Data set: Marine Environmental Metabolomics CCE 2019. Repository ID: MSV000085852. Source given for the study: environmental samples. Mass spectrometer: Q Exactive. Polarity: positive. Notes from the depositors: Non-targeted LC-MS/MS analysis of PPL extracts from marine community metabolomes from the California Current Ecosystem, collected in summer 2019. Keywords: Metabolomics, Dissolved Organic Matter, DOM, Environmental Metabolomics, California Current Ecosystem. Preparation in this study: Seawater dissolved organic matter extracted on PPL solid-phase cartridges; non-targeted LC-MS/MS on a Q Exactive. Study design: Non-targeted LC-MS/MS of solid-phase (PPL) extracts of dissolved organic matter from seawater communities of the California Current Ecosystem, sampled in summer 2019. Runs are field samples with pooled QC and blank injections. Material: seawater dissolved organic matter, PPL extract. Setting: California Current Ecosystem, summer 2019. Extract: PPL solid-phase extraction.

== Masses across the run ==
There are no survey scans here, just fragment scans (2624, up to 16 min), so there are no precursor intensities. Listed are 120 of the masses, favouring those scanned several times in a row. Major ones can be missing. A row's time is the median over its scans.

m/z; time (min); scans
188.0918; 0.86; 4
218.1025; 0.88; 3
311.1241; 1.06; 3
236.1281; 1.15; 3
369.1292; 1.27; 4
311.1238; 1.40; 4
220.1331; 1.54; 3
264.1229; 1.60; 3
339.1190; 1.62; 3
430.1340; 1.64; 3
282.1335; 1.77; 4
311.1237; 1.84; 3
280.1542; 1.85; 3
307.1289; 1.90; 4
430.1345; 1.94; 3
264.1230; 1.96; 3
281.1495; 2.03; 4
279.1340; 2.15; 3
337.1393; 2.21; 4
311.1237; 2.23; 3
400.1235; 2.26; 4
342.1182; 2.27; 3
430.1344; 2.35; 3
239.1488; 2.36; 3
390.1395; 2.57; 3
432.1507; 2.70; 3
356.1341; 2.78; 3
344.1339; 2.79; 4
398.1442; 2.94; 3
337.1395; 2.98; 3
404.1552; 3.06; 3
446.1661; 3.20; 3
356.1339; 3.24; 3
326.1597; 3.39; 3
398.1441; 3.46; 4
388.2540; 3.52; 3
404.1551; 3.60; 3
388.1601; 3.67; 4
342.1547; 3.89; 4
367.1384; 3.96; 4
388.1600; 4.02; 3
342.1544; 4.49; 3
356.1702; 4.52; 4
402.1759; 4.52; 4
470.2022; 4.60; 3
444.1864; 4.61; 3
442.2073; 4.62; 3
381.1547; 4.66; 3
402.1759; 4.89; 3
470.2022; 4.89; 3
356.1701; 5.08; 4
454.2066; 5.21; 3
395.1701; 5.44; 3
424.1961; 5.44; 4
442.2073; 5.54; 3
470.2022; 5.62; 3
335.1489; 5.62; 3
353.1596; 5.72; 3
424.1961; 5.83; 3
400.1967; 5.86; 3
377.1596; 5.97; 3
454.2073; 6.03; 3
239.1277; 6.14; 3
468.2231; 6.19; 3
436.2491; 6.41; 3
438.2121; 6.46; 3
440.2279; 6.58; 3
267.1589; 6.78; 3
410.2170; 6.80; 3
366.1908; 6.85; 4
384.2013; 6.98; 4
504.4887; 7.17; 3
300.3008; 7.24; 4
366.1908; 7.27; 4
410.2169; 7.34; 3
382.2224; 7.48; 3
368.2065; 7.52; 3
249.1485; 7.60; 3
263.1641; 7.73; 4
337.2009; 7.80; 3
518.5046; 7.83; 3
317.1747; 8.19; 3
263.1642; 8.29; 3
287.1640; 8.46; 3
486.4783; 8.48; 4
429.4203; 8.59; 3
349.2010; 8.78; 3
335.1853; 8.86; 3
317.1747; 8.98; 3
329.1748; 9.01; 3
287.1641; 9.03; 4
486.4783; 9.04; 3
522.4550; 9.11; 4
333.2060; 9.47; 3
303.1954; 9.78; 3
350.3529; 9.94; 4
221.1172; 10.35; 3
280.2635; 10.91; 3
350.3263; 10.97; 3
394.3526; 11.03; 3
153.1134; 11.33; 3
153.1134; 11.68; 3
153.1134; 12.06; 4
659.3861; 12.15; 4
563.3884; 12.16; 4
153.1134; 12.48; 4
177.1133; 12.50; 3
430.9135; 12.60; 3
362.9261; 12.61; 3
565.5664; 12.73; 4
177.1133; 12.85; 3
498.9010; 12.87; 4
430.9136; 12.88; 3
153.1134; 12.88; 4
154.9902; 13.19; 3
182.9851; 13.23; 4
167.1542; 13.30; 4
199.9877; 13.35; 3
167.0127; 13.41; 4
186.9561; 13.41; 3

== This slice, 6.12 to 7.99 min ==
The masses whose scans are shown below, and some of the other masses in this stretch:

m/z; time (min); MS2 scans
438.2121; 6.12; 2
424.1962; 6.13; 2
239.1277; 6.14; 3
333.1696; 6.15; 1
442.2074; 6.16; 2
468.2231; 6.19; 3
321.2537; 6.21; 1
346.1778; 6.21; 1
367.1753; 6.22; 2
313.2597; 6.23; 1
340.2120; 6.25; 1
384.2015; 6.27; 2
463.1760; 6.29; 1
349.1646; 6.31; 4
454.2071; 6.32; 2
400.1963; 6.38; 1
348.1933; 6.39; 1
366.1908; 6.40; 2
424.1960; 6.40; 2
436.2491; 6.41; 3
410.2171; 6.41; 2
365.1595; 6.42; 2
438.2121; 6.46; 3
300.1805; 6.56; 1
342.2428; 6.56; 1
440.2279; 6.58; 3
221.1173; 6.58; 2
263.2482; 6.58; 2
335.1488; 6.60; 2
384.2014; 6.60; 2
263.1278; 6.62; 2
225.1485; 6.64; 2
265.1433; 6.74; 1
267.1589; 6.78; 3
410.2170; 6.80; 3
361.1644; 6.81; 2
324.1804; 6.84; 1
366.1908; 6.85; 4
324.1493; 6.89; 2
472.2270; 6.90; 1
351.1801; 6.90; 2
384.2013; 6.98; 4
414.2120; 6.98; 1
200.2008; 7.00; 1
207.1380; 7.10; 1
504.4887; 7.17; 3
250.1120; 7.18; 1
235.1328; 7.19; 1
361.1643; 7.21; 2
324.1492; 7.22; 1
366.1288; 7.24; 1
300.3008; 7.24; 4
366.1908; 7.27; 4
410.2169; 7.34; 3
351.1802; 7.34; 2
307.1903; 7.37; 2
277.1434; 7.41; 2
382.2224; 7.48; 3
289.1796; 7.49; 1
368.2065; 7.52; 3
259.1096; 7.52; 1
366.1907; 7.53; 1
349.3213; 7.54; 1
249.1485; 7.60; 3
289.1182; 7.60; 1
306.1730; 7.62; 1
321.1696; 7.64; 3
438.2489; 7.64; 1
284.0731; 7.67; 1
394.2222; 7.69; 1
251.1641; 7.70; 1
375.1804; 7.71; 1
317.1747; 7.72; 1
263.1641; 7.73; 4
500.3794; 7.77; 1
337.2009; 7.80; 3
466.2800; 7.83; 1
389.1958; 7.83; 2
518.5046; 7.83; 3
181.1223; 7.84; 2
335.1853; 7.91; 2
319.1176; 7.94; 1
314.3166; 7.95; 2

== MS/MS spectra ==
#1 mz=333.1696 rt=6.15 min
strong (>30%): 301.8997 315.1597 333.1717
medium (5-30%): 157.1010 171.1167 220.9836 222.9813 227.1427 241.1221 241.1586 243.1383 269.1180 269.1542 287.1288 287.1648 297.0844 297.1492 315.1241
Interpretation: The ion is C19H25O5+.
Peak formulas, by exact mass:
333.1717 C19H25O5+ precursor
315.1597 C19H23O4+ (loss of H2O)
297.1492 C19H21O3+ (loss of 2 H2O)
287.1648 C18H23O3+ (loss of CH2O2)
287.1288 C17H19O4+ (loss of C2H6O)
269.1542 C18H21O2+ (loss of CH2O2 + H2O)
269.1180 C17H17O3+
243.1383 C16H19O2+ (loss of C3H6O3)
241.1586 C17H21O+ (loss of C2H4O4)
241.1221 C16H17O2+ (loss of C3H8O3)
171.1167 C13H15+ (loss of C6H10O5)
157.1010 C12H13+ (loss of C7H12O5)

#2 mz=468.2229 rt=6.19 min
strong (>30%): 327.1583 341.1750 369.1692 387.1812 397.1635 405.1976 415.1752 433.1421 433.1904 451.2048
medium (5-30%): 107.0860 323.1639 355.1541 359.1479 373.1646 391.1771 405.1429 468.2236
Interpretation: Ion C23H34NO9+, likely [M+NH4]+ of C23H30O9; structure open.
Peak formulas, by exact mass:
468.2236 C23H34NO9+ precursor
391.1771 C21H27O7+ (loss of C2H7NO2)
387.1812 C22H27O6+
373.1646 C21H25O6+
355.1541 C21H23O5+
341.1750 C21H25O4+
107.0860 C8H11+

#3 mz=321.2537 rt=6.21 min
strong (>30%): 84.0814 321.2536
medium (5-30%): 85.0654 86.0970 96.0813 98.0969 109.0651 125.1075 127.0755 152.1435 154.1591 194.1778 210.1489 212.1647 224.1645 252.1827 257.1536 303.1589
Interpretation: Tentative composition C19H33N2O2+. This spectrum alone may not be enough to confirm it.
Peak formulas, by exact mass:
321.2536 C19H33N2O2+ precursor
224.1645 C13H22NO2+ (loss of C6H11N)
212.1647 C12H22NO2+ (loss of C7H11N)
210.1489 C12H20NO2+ (loss of C7H13N)
154.1591 C10H20N+ (loss of C9H13NO2)
152.1435 C10H18N+ (loss of C9H15NO2)
127.0755 C7H11O2+ (loss of C12H22N2)
125.1075 C7H13N2+ (loss of C12H20O2)
109.0651 C7H9O+
98.0969 C6H12N+
96.0813 C6H10N+
86.0970 C5H12N+
85.0654 C5H9O+
84.0814 C5H10N+

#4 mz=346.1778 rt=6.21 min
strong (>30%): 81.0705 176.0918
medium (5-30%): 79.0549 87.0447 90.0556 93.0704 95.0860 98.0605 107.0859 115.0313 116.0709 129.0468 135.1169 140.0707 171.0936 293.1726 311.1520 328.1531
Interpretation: Low-mass fragments fit 140.0707 C7H10NO2+, 135.1169 C10H15+, 116.0709 C5H10NO2+, 107.0859 C8H11+, 98.0605 C5H8NO+, 95.0860 C7H11+, 93.0704 C7H9+, 90.0556 C3H8NO2+, 87.0447 C4H7O2+, 81.0705 C6H9+, 79.0549 C6H7+.

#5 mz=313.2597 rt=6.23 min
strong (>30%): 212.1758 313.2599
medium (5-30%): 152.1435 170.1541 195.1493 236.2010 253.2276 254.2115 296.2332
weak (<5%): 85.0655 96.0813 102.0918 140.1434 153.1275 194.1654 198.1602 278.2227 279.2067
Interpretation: Ion C16H33N4O2+, likely [M+H]+ of C16H32N4O2; structure open.
Peak formulas, by exact mass:
313.2599 C16H33N4O2+ precursor
296.2332 C16H30N3O2+ (loss of NH3)
278.2227 C16H28N3O+ (loss of H2O + NH3)
254.2115 C15H28NO2+ (loss of CH5N3)
253.2276 C15H29N2O+ (loss of CH4N2O)
236.2010 C15H26NO+ (loss of CH7N3O)
212.1758 C11H22N3O+ (loss of C5H11NO)
198.1602 C10H20N3O+ (loss of C6H13NO)
195.1493 C11H19N2O+ (loss of C5H14N2O)
194.1654 C11H20N3+ (loss of C5H13NO2)
170.1541 C10H20NO+ (loss of C6H13N3O)
153.1275 C10H17O+ (loss of C6H16N4O)
152.1435 C10H18N+ (loss of C6H15N3O2)
140.1434 C9H18N+ (loss of C7H15N3O2)
102.0918 C5H12NO+
96.0813 C6H10N+

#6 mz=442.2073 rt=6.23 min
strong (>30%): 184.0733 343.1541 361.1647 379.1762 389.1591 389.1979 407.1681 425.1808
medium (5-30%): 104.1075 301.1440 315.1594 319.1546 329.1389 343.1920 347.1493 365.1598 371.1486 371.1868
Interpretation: Low-mass fragments fit 104.1075 C5H14NO+. Commonly read as 104.1075 (choline), though other structures fit.

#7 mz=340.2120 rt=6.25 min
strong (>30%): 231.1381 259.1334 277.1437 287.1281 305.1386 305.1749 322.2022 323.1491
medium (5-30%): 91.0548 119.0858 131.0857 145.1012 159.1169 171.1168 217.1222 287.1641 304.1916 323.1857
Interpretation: Tentative composition C18H30NO5+.
Peak formulas, by exact mass:
323.1857 C18H27O5+ (loss of NH3)
322.2022 C18H28NO4+ (loss of H2O)
305.1749 C18H25O4+ (loss of H2O + NH3)
304.1916 C18H26NO3+ (loss of 2 H2O)
277.1437 C16H21O4+
259.1334 C16H19O3+
231.1381 C15H19O2+
171.1168 C13H15+
159.1169 C12H15+ (loss of C6H15NO5)
131.0857 C10H11+
119.0858 C9H11+
91.0548 C7H7+

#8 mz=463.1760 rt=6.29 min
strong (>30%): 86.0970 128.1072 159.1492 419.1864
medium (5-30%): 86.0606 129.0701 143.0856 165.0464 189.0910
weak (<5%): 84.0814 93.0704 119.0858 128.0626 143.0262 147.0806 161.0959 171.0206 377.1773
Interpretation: Tentative composition C21H33Cl2N2O5+.
Peak formulas, by exact mass:
419.1864 C20H33Cl2N2O3+ (loss of CO2)
189.0910 C12H13O2+
165.0464 C10H10Cl+
161.0959 C11H13O+
159.1492 C8H19N2O+
147.0806 C10H11O+
143.0856 C11H11+
129.0701 C10H9+
128.1072 C7H14NO+
86.0970 C5H12N+
86.0606 C4H8NO+

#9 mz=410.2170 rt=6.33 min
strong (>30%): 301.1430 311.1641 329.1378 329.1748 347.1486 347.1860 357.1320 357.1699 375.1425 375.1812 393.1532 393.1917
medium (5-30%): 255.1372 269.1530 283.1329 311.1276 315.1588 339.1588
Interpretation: Ion C21H32NO7+, likely [M+NH4]+ of C21H28O7; structure open.

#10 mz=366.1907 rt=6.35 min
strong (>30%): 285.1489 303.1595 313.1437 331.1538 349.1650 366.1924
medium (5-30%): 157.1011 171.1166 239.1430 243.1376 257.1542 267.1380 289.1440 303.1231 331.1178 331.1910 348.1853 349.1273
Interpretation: Ion C19H28NO6+, likely [M+NH4]+ of C19H24O6; structure open.
Peak formulas, by exact mass:
366.1924 C19H28NO6+ precursor
349.1650 C19H25O6+ (loss of NH3)
313.1437 C19H21O4+ (loss of 2 H2O + NH3)
303.1595 C18H23O4+ (loss of CH5NO2)
303.1231 C17H19O5+
289.1440 C17H21O4+ (loss of C2H7NO2)
285.1489 C18H21O3+
267.1380 C18H19O2+
257.1542 C17H21O2+ (loss of C2H7NO4)
239.1430 C17H19O+
171.1166 C13H15+ (loss of C6H13NO6)
157.1011 C12H13+

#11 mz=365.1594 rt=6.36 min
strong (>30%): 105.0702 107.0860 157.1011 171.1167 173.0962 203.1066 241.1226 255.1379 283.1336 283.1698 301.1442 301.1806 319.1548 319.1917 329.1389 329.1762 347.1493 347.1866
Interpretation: Ion C19H25O7+, likely [M+H]+ of C19H24O7; structure open.
Peak formulas, by exact mass:
347.1493 C19H23O6+ (loss of H2O)
329.1389 C19H21O5+ (loss of 2 H2O)
319.1548 C18H23O5+ (loss of CH2O2)
301.1442 C18H21O4+ (loss of CH2O2 + H2O)
283.1336 C18H19O3+
255.1379 C17H19O2+ (loss of C2H6O5)
241.1226 C16H17O2+ (loss of C3H8O5)
203.1066 C13H15O2+ (loss of C6H10O5)
173.0962 C12H13O+ (loss of C7H12O6)
171.1167 C13H15+ (loss of C6H10O7)
157.1011 C12H13+
107.0860 C8H11+
105.0702 C8H9+

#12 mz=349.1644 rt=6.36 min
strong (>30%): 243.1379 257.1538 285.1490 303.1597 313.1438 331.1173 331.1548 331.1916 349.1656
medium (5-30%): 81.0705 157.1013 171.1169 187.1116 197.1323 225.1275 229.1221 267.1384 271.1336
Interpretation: Ion C19H25O6+, likely [M+H]+ of C19H24O6; structure open.
Peak formulas, by exact mass:
349.1656 C19H25O6+ precursor
331.1548 C19H23O5+ (loss of H2O)
313.1438 C19H21O4+ (loss of 2 H2O)
303.1597 C18H23O4+ (loss of CH2O2)
285.1490 C18H21O3+ (loss of CH2O2 + H2O)
271.1336 C17H19O3+ (loss of C2H6O3)
267.1384 C18H19O2+
257.1538 C17H21O2+ (loss of C2H4O4)
243.1379 C16H19O2+ (loss of C3H6O4)
229.1221 C15H17O2+ (loss of C4H8O4)
225.1275 C16H17O+ (loss of C3H8O5)
197.1323 C15H17+ (loss of C4H8O6)
187.1116 C13H15O+ (loss of C6H10O5)
171.1169 C13H15+ (loss of C6H10O6)
157.1013 C12H13+ (loss of C7H12O6)
81.0705 C6H9+

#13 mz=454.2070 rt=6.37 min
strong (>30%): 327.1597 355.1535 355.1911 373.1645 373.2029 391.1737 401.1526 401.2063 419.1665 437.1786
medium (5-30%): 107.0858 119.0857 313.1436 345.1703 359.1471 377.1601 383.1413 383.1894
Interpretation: The ion is C22H32NO9+.

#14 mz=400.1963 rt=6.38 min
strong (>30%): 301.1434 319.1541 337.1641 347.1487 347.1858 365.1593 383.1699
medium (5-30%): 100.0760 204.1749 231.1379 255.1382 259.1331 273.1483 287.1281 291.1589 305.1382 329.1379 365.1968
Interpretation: The ion is C19H30NO8+.

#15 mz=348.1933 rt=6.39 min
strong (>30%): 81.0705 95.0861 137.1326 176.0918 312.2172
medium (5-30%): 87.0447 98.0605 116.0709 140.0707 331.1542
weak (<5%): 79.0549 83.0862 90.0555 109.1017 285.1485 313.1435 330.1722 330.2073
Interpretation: Losses from the precursor: HCl to 312.2172. Low-mass fragments fit 140.0707 C7H10NO2+, 137.1326 C10H17+, 116.0709 C5H10NO2+, 98.0605 C5H8NO+, 95.0861 C7H11+, 87.0447 C4H7O2+, 81.0705 C6H9+.

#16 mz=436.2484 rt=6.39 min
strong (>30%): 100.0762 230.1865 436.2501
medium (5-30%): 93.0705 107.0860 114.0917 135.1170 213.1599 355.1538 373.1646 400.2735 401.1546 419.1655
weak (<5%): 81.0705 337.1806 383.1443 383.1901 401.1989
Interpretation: Losses from the precursor: HCl to 400.2735. Low-mass fragments fit 135.1170 C10H15+, 114.0917 C6H12NO+, 107.0860 C8H11+, 100.0762 C5H10NO+, 93.0705 C7H9+.

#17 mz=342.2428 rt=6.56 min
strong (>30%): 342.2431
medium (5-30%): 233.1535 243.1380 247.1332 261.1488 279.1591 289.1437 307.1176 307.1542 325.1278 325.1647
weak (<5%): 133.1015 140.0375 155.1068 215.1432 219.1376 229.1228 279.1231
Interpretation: Tentative composition C22H32NO2+.

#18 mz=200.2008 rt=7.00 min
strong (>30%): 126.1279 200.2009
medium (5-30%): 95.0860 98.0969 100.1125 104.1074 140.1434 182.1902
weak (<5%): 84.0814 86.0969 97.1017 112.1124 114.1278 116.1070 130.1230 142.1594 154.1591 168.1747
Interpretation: The ion is C12H26NO+.
Peak formulas, by exact mass:
200.2009 C12H26NO+ precursor
182.1902 C12H24N+ (loss of H2O)
154.1591 C10H20N+ (loss of C2H6O)
140.1434 C9H18N+ (loss of C3H8O)
130.1230 C7H16NO+ (loss of C5H10)
126.1279 C8H16N+ (loss of C4H10O)
112.1124 C7H14N+ (loss of C5H12O)
104.1074 C5H14NO+ (loss of C7H12)
100.1125 C6H14N+ (loss of C6H12O)
98.0969 C6H12N+ (loss of C6H14O)
97.1017 C7H13+ (loss of C5H13NO)
95.0860 C7H11+
86.0969 C5H12N+ (loss of C7H14O)
84.0814 C5H10N+ (loss of C7H16O)

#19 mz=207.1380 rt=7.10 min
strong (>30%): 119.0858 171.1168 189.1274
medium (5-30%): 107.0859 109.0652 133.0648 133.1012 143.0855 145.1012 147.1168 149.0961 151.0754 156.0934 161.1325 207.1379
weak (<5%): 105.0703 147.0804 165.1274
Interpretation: Ion C13H19O2+, likely [M+H]+ of C13H18O2; structure open.
Peak formulas, by exact mass:
207.1379 C13H19O2+ precursor
189.1274 C13H17O+ (loss of H2O)
171.1168 C13H15+ (loss of 2 H2O)
165.1274 C11H17O+ (loss of C2H2O)
161.1325 C12H17+ (loss of CH2O2)
156.0934 C12H12+•
151.0754 C9H11O2+ (loss of C4H8)
149.0961 C10H13O+ (loss of C3H6O)
147.1168 C11H15+ (loss of C2H4O2)
147.0804 C10H11O+ (loss of C3H8O)
143.0855 C11H11+
133.0648 C9H9O+ (loss of C4H10O)
119.0858 C9H11+ (loss of C4H8O2)
109.0652 C7H9O+ (loss of C6H10O)
107.0859 C8H11+ (loss of C5H8O2)
105.0703 C8H9+ (loss of C5H10O2)
Candidates for C13H18O2 [M+H]+, with the chance of each:
CC1=CCC2(O1)C(C)=CC(=O)CC2(C)C 5%
4-Oxo-b-ionone, CC(=O)C=CC1=C(C)C(=O)CCC1(C)C 5%
3,5,5-trimethyl-4-[(E)-3-oxobut-1-enyl]cyclohex-2-en-1-one, CC(=O)C=CC1C(C)=CC(=O)CC1(C)C 5%
C=C1C=CCC(C)(C)C1(O)C=CC(C)=O 3%
not listed 82%

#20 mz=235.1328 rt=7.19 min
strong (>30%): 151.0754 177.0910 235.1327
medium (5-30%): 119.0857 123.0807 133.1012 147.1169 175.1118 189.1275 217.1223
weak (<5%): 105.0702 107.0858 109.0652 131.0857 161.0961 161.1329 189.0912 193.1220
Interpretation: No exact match. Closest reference: Dihydroartemisinin, CC1CCC2C(C)C(O)OC3OC4(C)CCC1C32OO4 ([M+H-2H2O]+ 249.1485), shifted by -14.0157 (-CH2). Ion formula C14H19O3+. The link is tentative.
Peak formulas, by exact mass:
235.1327 C14H19O3+ precursor
217.1223 C14H17O2+ (loss of H2O)
189.1275 C13H17O+ (loss of CH2O2)
177.0910 C11H13O2+ (loss of C3H6O)
175.1118 C12H15O+ (loss of C2H4O2)
161.1329 C12H17+ (loss of C2H2O3)
161.0961 C11H13O+ (loss of C3H6O2)
151.0754 C9H11O2+ (loss of C5H8O)
147.1169 C11H15+ (loss of C3H4O3)
131.0857 C10H11+ (loss of C4H8O3)
123.0807 C8H11O+ (loss of C6H8O2)
119.0857 C9H11+ (loss of C5H8O3)
109.0652 C7H9O+ (loss of C7H10O2)
107.0858 C8H11+ (loss of C6H8O3)
105.0702 C8H9+ (loss of C6H10O3)

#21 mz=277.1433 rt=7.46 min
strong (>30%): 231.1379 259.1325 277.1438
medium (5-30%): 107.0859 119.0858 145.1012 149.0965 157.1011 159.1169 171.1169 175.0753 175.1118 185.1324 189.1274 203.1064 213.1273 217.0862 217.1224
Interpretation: The ion is C16H21O4+.
Peak formulas, by exact mass:
277.1438 C16H21O4+ precursor
231.1379 C15H19O2+ (loss of CH2O2)
217.1224 C14H17O2+ (loss of C2H4O2)
217.0862 C13H13O3+ (loss of C3H8O)
213.1273 C15H17O+ (loss of CH2O2 + H2O)
203.1064 C13H15O2+ (loss of C3H6O2)
189.1274 C13H17O+ (loss of C3H4O3)
185.1324 C14H17+ (loss of C2H4O4)
175.1118 C12H15O+ (loss of C4H6O3)
175.0753 C11H11O2+ (loss of C5H10O2)
171.1169 C13H15+ (loss of C3H6O4)
159.1169 C12H15+ (loss of C4H6O4)
157.1011 C12H13+ (loss of C4H8O4)
149.0965 C10H13O+ (loss of C6H8O3)
119.0858 C9H11+ (loss of C7H10O4)
107.0859 C8H11+ (loss of C8H10O4)

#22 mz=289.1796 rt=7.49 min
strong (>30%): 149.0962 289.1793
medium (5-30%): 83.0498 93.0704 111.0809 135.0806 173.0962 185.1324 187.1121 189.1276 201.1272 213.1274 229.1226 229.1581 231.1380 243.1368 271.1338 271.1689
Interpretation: The ion is C18H25O3+.
Peak formulas, by exact mass:
289.1793 C18H25O3+ precursor
231.1380 C15H19O2+ (loss of C3H6O)
229.1226 C15H17O2+ (loss of C3H8O)
213.1274 C15H17O+ (loss of C3H8O2)
201.1272 C14H17O+ (loss of C4H8O2)
189.1276 C13H17O+ (loss of C5H8O2)
187.1121 C13H15O+ (loss of C5H10O2)
185.1324 C14H17+ (loss of C4H8O3)
173.0962 C12H13O+ (loss of C6H12O2)
149.0962 C10H13O+ (loss of C8H12O2)
135.0806 C9H11O+ (loss of C9H14O2)
111.0809 C7H11O+ (loss of C11H14O2)
93.0704 C7H9+ (loss of C11H16O3)
83.0498 C5H7O+

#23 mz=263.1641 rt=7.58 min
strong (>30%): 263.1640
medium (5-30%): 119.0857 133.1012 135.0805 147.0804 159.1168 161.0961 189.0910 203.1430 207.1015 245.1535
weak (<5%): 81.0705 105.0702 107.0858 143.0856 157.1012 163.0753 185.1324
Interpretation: The ion is C16H23O3+.
Peak formulas, by exact mass:
263.1640 C16H23O3+ precursor
245.1535 C16H21O2+ (loss of H2O)
207.1015 C12H15O3+ (loss of C4H8)
203.1430 C14H19O+ (loss of C2H4O2)
189.0910 C12H13O2+ (loss of C4H10O)
185.1324 C14H17+ (loss of C2H6O3)
163.0753 C10H11O2+ (loss of C6H12O)
161.0961 C11H13O+ (loss of C5H10O2)
159.1168 C12H15+ (loss of C4H8O3)
157.1012 C12H13+ (loss of C4H10O3)
147.0804 C10H11O+ (loss of C6H12O2)
143.0856 C11H11+ (loss of C5H12O3)
135.0805 C9H11O+ (loss of C7H12O2)
119.0857 C9H11+ (loss of C7H12O3)
107.0858 C8H11+ (loss of C8H12O3)
105.0702 C8H9+ (loss of C8H14O3)
81.0705 C6H9+ (loss of C10H14O3)

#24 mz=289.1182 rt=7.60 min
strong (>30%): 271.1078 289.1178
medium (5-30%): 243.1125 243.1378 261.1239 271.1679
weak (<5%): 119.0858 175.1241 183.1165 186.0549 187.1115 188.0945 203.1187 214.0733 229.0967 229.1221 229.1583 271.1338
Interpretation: Ion C15H17N2O4+, likely [M+H]+ of C15H16N2O4; structure open.
Peak formulas, by exact mass:
289.1178 C15H17N2O4+ precursor
271.1078 C15H15N2O3+ (loss of H2O)
261.1239 C14H17N2O3+ (loss of CO)
203.1187 C12H15N2O+ (loss of C3H2O3)
188.0945 C11H12N2O+•
187.1115 C13H15O+ (loss of C2H2N2O3)
186.0549 C11H8NO2+ (loss of C4H9NO2)
183.1165 C14H15+ (loss of CH2N2O4)
175.1241 C11H15N2+ (loss of C4H2O4)
119.0858 C9H11+ (loss of C6H6N2O4)

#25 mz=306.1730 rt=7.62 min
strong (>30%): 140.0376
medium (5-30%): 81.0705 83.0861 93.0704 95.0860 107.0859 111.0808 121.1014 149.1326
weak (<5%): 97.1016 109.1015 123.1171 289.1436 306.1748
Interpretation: Level 3: related to FA 11:1 amide of taurine, with +CH2 (+14.0157 Da). Likely C14H27NO4S, observed as [M+H]+. Probably one more CH2 (methylated form or homolog); the site is not known. The formula is firmer than the structure.
Peak formulas, by exact mass:
306.1748 C14H28NO4S+ precursor
149.1326 C11H17+
140.0376 C3H10NO3S+ (loss of C11H18O)
123.1171 C9H15+ (loss of C5H13NO4S)
111.0808 C7H11O+ (loss of C7H17NO3S)
109.1015 C8H13+ (loss of C6H15NO4S)
107.0859 C8H11+
97.1016 C7H13+
95.0860 C7H11+
93.0704 C7H9+
83.0861 C6H11+
81.0705 C6H9+

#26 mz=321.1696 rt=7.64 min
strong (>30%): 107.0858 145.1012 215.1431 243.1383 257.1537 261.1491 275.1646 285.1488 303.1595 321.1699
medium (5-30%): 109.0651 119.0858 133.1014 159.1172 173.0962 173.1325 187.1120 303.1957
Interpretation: Ion C18H25O5+, likely [M+H]+ of C18H24O5; structure open.
Peak formulas, by exact mass:
321.1699 C18H25O5+ precursor
303.1595 C18H23O4+ (loss of H2O)
285.1488 C18H21O3+ (loss of 2 H2O)
275.1646 C17H23O3+ (loss of CH2O2)
261.1491 C16H21O3+ (loss of C2H4O2)
257.1537 C17H21O2+ (loss of CH2O2 + H2O)
243.1383 C16H19O2+ (loss of C2H6O3)
215.1431 C15H19O+ (loss of C3H6O4)
187.1120 C13H15O+ (loss of C5H10O4)
173.1325 C13H17+ (loss of C5H8O5)
173.0962 C12H13O+ (loss of C6H12O4)
159.1172 C12H15+ (loss of C6H10O5)
119.0858 C9H11+
109.0651 C7H9O+
107.0858 C8H11+

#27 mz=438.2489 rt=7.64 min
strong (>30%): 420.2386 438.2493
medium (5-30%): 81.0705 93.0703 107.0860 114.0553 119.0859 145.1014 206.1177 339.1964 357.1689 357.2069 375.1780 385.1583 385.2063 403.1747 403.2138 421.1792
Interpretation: The ion is C23H36NO7+.
Peak formulas, by exact mass:
438.2493 C23H36NO7+ precursor
420.2386 C23H34NO6+ (loss of H2O)
403.2138 C23H31O6+ (loss of H2O + NH3)
357.2069 C22H29O4+
339.1964 C22H27O3+
206.1177 C12H16NO2+
119.0859 C9H11+
107.0860 C8H11+
93.0703 C7H9+
81.0705 C6H9+

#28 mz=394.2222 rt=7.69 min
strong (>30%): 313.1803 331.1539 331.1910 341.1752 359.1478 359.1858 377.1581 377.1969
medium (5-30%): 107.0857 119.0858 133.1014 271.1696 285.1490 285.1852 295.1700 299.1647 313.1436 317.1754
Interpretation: Ion C21H32NO6+, likely [M+NH4]+ of C21H28O6; structure open.
Peak formulas, by exact mass:
377.1969 C21H29O6+ (loss of NH3)
359.1858 C21H27O5+ (loss of H2O + NH3)
341.1752 C21H25O4+ (loss of 2 H2O + NH3)
331.1910 C20H27O4+ (loss of CH5NO2)
317.1754 C19H25O4+ (loss of C2H7NO2)
313.1803 C20H25O3+
313.1436 C19H21O4+
299.1647 C19H23O3+
295.1700 C20H23O2+
285.1852 C19H25O2+ (loss of C2H7NO4)
285.1490 C18H21O3+
271.1696 C18H23O2+ (loss of C3H9NO4)
119.0858 C9H11+
107.0857 C8H11+

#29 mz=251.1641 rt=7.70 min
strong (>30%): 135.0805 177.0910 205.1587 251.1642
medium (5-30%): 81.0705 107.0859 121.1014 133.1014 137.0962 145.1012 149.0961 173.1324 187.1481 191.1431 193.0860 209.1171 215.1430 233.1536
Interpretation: Ion C15H23O3+, likely [M+H]+ of C15H22O3; structure open.
Peak formulas, by exact mass:
251.1642 C15H23O3+ precursor
233.1536 C15H21O2+ (loss of H2O)
215.1430 C15H19O+ (loss of 2 H2O)
209.1171 C12H17O3+ (loss of C3H6)
205.1587 C14H21O+ (loss of CH2O2)
193.0860 C11H13O3+ (loss of C4H10)
191.1431 C13H19O+ (loss of C2H4O2)
187.1481 C14H19+ (loss of CH2O2 + H2O)
177.0910 C11H13O2+ (loss of C4H10O)
173.1324 C13H17+ (loss of C2H6O3)
149.0961 C10H13O+ (loss of C5H10O2)
137.0962 C9H13O+ (loss of C6H10O2)
135.0805 C9H11O+ (loss of C6H12O2)
107.0859 C8H11+ (loss of C7H12O3)
81.0705 C6H9+ (loss of C9H14O3)

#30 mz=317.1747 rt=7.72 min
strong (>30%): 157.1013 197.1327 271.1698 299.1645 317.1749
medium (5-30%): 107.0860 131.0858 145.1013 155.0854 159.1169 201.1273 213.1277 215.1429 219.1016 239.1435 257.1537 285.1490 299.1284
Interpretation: The ion is C19H25O4+.
Peak formulas, by exact mass:
317.1749 C19H25O4+ precursor
299.1645 C19H23O3+ (loss of H2O)
285.1490 C18H21O3+ (loss of CH4O)
271.1698 C18H23O2+ (loss of CH2O2)
257.1537 C17H21O2+ (loss of C2H4O2)
239.1435 C17H19O+ (loss of C2H6O3)
219.1016 C13H15O3+ (loss of C6H10O)
215.1429 C15H19O+ (loss of C4H6O3)
213.1277 C15H17O+ (loss of C4H8O3)
201.1273 C14H17O+ (loss of C5H8O3)
197.1327 C15H17+ (loss of C4H8O4)
159.1169 C12H15+ (loss of C7H10O4)
157.1013 C12H13+ (loss of C7H12O4)
155.0854 C12H11+ (loss of C7H14O4)
131.0858 C10H11+ (loss of C9H14O4)
107.0860 C8H11+

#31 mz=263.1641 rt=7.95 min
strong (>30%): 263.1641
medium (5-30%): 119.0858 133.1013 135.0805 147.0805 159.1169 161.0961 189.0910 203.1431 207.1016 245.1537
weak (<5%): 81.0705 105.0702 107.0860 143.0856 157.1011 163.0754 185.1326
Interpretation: The ion is C16H23O3+.
Peak formulas, by exact mass:
263.1641 C16H23O3+ precursor
245.1537 C16H21O2+ (loss of H2O)
207.1016 C12H15O3+ (loss of C4H8)
203.1431 C14H19O+ (loss of C2H4O2)
189.0910 C12H13O2+ (loss of C4H10O)
185.1326 C14H17+ (loss of C2H6O3)
163.0754 C10H11O2+ (loss of C6H12O)
161.0961 C11H13O+ (loss of C5H10O2)
159.1169 C12H15+ (loss of C4H8O3)
157.1011 C12H13+ (loss of C4H10O3)
147.0805 C10H11O+ (loss of C6H12O2)
143.0856 C11H11+ (loss of C5H12O3)
135.0805 C9H11O+ (loss of C7H12O2)
119.0858 C9H11+ (loss of C7H12O3)
107.0860 C8H11+ (loss of C8H12O3)
105.0702 C8H9+ (loss of C8H14O3)
81.0705 C6H9+ (loss of C10H14O3)

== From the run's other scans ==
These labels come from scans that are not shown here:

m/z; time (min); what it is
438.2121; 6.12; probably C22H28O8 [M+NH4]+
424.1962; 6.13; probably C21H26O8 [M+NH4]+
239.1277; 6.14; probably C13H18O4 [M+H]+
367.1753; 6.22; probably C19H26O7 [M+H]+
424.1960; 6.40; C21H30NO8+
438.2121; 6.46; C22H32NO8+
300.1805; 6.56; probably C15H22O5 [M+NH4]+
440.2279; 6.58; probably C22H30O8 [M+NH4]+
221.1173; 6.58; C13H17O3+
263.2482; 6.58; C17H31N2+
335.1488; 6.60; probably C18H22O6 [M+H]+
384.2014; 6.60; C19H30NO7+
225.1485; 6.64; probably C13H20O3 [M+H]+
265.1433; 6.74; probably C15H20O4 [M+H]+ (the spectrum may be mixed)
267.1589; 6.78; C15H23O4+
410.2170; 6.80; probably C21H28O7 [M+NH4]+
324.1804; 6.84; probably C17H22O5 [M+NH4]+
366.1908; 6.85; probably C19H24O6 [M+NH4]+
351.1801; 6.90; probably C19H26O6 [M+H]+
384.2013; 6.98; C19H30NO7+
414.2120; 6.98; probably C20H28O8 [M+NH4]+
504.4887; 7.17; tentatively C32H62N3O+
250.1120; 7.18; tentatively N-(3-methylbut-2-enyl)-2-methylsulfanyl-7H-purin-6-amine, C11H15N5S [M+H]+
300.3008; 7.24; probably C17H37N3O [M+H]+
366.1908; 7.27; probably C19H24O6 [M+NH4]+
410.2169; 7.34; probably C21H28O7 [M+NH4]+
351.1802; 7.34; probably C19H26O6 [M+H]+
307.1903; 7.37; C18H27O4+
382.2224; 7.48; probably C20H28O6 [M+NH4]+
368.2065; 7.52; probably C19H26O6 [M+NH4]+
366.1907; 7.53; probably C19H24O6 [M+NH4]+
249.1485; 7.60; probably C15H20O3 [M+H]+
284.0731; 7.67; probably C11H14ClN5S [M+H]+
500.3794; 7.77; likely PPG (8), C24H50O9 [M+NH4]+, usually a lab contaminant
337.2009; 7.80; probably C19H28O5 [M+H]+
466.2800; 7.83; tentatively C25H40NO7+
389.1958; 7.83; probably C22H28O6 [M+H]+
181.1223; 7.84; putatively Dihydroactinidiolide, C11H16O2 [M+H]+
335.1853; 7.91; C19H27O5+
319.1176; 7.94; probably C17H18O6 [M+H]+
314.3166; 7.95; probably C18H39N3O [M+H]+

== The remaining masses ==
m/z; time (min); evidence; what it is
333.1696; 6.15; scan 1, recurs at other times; C19H25O5+ (perhaps background, or a peak's tail)
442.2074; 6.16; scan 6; unlabelled
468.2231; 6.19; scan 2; probably C23H30O9 [M+NH4]+
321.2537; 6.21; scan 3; tentatively C19H33N2O2+
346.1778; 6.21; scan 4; unlabelled
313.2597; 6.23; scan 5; probably C16H32N4O2 [M+H]+
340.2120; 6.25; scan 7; tentatively C18H30NO5+
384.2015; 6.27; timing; probably [M+NH4]+ of the molecule that gives 367.1753 (C19H26O7)
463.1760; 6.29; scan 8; tentatively C21H33Cl2N2O5+
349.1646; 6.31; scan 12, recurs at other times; probably C19H24O6 [M+H]+ (perhaps background, or a peak's tail)
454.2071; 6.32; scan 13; probably C22H32NO9+
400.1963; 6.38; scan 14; probably C19H30NO8+
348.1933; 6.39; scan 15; unlabelled
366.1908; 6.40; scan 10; probably C19H24O6 [M+NH4]+
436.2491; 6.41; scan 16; unlabelled
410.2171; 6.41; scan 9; probably C21H28O7 [M+NH4]+
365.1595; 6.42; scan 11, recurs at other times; probably C19H24O7 [M+H]+ (perhaps background, or a peak's tail)
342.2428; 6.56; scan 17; tentatively C22H32NO2+
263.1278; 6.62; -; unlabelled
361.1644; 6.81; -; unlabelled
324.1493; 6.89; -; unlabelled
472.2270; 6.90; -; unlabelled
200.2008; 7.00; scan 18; C12H26NO+
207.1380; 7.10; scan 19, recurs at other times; probably C13H18O2 [M+H]+ (perhaps background, or a peak's tail)
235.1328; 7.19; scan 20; C14H19O3+
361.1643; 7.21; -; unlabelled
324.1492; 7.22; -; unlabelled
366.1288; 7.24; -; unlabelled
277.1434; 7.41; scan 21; C16H21O4+
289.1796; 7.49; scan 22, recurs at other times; C18H25O3+ (perhaps background, or a peak's tail)
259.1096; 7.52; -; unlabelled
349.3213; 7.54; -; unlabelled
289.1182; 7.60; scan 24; probably C15H16N2O4 [M+H]+
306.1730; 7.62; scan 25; probably C14H27NO4S [M+H]+
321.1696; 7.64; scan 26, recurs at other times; probably C18H24O5 [M+H]+ (perhaps background, or a peak's tail)
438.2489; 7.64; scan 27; C23H36NO7+
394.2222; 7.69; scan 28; probably C21H28O6 [M+NH4]+
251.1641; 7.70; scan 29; probably C15H22O3 [M+H]+
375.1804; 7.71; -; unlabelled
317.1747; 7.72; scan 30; C19H25O4+
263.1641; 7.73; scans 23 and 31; C16H23O3+
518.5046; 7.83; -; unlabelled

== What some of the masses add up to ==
- At 6.22 min, 2 masses probably come from one molecule, C19H26O7: 367.1753 [M+H]+ and 384.2015 [M+NH4]+.